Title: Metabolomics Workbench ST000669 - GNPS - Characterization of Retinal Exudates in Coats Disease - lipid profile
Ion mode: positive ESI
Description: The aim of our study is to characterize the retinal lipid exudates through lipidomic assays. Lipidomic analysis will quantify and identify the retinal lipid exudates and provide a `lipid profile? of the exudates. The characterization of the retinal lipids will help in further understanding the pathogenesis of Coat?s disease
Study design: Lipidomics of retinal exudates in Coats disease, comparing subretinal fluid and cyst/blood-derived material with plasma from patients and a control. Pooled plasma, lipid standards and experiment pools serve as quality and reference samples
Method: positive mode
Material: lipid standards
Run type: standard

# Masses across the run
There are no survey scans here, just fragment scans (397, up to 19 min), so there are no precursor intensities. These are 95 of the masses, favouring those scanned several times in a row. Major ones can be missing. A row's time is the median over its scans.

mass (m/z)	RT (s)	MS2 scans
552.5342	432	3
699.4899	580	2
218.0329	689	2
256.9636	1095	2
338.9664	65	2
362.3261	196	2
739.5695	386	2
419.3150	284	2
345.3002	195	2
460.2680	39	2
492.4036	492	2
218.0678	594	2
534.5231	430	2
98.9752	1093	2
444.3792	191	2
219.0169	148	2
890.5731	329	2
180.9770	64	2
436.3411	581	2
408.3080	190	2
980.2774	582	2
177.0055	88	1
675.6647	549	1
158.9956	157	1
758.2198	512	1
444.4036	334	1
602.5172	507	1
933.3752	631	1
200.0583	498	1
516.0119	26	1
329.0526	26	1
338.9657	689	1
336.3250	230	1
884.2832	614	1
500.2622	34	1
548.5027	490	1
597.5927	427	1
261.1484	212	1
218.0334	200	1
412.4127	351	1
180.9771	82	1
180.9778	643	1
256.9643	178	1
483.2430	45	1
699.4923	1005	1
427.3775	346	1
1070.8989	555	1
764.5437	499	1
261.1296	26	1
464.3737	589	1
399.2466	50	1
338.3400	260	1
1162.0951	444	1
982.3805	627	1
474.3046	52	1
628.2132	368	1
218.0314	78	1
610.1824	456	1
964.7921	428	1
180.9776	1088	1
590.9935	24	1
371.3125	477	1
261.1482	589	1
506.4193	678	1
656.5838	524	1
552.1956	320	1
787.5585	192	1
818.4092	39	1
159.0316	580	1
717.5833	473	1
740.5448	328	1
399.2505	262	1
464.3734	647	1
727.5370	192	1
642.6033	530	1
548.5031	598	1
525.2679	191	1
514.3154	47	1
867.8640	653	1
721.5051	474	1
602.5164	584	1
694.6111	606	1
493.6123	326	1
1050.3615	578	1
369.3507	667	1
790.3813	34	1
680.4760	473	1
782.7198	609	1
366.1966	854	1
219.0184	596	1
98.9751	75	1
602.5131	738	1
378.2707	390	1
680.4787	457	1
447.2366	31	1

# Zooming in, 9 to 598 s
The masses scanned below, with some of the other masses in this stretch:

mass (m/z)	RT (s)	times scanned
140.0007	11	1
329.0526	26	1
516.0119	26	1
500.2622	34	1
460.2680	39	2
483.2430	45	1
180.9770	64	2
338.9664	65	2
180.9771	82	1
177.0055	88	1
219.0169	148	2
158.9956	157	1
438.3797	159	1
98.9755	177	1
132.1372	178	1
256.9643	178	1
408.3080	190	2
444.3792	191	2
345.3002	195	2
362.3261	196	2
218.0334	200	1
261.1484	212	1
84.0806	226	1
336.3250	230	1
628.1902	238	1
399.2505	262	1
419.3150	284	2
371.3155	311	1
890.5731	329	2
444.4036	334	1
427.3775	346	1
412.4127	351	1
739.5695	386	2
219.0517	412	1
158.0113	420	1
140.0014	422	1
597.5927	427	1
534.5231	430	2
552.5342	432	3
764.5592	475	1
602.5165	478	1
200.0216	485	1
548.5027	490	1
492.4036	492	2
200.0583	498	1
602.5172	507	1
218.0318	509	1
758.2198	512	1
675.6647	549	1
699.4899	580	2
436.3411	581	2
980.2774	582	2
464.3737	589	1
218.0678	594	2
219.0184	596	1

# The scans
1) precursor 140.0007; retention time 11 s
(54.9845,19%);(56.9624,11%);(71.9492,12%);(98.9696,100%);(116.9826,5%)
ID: Likely inorganic or metal-containing ion.

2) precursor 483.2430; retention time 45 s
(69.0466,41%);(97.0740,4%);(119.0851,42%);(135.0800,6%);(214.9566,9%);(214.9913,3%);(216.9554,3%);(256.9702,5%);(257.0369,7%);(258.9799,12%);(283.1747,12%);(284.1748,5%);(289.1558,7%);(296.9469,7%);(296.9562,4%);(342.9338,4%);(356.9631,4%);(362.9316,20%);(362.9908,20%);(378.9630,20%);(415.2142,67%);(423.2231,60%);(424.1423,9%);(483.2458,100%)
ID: Neutral losses: C2H4O2 to 423.2231. Low-mass fragments fit 119.0851 C9H11+.

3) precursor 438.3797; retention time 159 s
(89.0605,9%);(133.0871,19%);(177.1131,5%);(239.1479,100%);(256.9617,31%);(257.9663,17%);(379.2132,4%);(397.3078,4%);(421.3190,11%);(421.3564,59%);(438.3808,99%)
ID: Best ion formula, uncertain: C23H52NO6+. The call may need more than this one scan.

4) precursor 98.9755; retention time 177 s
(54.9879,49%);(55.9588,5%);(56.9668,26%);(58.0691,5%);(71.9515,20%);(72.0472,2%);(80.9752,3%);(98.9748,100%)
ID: Likely inorganic or metal-containing ion.

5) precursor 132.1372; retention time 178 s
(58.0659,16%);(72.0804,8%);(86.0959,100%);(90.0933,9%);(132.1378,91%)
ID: Ion C7H18NO+, likely [M+H]+ of C7H17NO; structure open. Likely class: Organonitrogen compounds.
Assigned peaks:
  58.0659 C3H8N+ loss of C4H10O
  72.0804 C4H10N+ loss of C3H8O
  86.0959 C5H12N+ loss of C2H6O
  132.1378 C7H18NO+ precursor

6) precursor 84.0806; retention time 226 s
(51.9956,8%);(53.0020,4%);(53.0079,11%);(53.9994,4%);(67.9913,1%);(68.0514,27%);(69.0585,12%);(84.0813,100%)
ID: The ion is C5H10N+.

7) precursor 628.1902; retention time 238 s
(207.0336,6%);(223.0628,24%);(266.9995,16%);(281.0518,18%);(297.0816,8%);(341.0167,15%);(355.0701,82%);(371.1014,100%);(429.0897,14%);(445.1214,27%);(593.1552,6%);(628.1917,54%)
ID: No annotation.

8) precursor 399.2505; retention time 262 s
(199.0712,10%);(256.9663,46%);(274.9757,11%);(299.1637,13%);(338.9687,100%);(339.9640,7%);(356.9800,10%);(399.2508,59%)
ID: Best ion formula, uncertain: C18H40O7P+. Some main peaks are unassigned, so the spectrum may be mixed.

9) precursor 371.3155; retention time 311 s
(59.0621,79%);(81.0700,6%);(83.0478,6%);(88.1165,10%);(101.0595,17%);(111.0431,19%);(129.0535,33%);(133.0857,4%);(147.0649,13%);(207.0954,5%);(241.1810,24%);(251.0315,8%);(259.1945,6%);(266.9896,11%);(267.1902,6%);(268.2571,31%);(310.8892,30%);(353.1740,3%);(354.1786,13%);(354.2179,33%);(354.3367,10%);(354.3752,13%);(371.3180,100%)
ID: Best ion formula, uncertain: C22H43O4+. The call may need more than this one scan.

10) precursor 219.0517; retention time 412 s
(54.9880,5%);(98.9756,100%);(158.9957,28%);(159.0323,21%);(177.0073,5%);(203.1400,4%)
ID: Likely metal adduct ion.

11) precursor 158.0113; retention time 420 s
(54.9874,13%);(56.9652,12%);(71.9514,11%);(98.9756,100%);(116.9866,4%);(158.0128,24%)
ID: Likely inorganic or metal-containing ion.

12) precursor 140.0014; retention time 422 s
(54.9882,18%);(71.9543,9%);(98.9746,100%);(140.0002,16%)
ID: Likely inorganic or metal-containing ion.

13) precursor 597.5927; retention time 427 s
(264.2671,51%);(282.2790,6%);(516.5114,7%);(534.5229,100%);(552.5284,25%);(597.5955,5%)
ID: Probably Cer 37:1;O2, C37H73NO3, as [M+NH4]+.
Assigned peaks:
  264.2671 C18H34N+
  282.2790 C18H36NO+
  516.5114 C35H66NO+
  534.5229 C35H68NO2+
  597.5955 C37H77N2O3+ precursor

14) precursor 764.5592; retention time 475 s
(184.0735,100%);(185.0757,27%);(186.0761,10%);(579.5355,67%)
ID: Ion C44H79NO7P+, likely [M+H]+ of C44H78NO7P; structure open. Likely class: Glycerophospholipids.
Assigned peaks:
  184.0735 C5H15NO4P+
  579.5355 C37H71O4+

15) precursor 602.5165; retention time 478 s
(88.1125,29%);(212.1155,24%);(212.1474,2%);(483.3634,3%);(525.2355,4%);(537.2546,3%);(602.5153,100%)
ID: Best ion formula, uncertain: C35H70NO6+. What was isolated is the M+2 isotope of that ion.

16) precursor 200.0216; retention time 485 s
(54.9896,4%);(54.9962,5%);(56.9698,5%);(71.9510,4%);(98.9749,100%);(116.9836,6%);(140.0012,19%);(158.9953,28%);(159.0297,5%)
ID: Likely calcium adduct ion: CaC6H10NO4+.

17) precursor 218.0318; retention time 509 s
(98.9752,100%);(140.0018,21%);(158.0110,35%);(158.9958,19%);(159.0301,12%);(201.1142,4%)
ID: Likely calcium adduct ion: CaC6H12NO5+.

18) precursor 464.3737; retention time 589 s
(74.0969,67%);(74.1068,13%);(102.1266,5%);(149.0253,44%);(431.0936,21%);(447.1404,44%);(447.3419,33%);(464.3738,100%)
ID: Best ion formula, uncertain: C28H50NO4+.

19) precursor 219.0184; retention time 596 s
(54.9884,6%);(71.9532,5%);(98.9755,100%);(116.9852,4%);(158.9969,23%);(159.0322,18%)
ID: Likely metal adduct ion.

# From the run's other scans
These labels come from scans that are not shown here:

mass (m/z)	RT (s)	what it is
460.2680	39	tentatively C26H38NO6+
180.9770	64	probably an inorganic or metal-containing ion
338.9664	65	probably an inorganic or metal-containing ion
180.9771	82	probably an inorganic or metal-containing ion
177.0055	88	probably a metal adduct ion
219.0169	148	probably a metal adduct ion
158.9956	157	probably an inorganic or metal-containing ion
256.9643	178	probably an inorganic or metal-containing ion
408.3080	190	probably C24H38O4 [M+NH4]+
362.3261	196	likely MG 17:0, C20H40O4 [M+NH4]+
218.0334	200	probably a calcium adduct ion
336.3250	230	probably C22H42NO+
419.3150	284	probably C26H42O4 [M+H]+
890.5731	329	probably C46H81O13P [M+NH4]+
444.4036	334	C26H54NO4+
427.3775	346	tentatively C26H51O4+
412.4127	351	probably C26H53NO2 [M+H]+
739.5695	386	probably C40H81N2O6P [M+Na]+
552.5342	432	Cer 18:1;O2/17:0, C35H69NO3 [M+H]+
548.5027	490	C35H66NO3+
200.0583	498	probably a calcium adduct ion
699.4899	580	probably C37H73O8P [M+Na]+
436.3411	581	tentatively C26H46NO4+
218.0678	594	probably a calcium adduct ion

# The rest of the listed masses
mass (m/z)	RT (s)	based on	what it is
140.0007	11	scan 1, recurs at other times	probably an inorganic or metal-containing ion (perhaps background, or a peak's tail)
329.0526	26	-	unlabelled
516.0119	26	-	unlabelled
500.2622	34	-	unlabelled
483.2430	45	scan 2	unlabelled
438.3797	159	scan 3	tentatively C23H52NO6+
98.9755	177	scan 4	probably an inorganic or metal-containing ion
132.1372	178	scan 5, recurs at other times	probably C7H17NO [M+H]+ (perhaps background, or a peak's tail)
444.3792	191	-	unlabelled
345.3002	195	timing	probably [M+H]+ of the molecule that gives 362.3261 (likely MG 17:0)
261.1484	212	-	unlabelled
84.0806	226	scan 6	probably C5H10N+
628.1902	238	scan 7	unlabelled
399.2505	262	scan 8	tentatively C18H40O7P+ (the spectrum may be mixed)
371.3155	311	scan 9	tentatively C22H43O4+
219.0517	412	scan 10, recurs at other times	probably a metal adduct ion (perhaps background, or a peak's tail)
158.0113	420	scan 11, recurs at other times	probably an inorganic or metal-containing ion (perhaps background, or a peak's tail)
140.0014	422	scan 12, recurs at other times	probably an inorganic or metal-containing ion (perhaps background, or a peak's tail)
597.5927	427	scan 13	likely Cer 37:1;O2, C37H73NO3 [M+NH4]+
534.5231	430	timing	probably [M+H-H2O]+ of the molecule that gives 552.5342 (Cer 18:1;O2/17:0)
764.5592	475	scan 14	probably C44H78NO7P [M+H]+
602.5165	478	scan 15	perhaps an isotope peak of C35H70NO6+
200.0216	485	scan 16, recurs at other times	probably a calcium adduct ion (perhaps background, or a peak's tail)
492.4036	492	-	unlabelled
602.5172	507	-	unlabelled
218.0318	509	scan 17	probably a calcium adduct ion
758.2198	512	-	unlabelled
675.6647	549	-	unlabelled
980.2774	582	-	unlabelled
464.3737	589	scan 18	tentatively C28H50NO4+
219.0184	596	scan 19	probably a metal adduct ion

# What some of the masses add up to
- At 196 s, 2 masses probably come from one molecule, likely MG 17:0 (C20H40O4): 362.3261 [M+NH4]+ and 345.3002 [M+H]+.
- At 432 s, 2 masses probably come from one molecule, Cer 18:1;O2/17:0 (C35H69NO3): 552.5342 [M+H]+ and 534.5231 [M+H-H2O]+.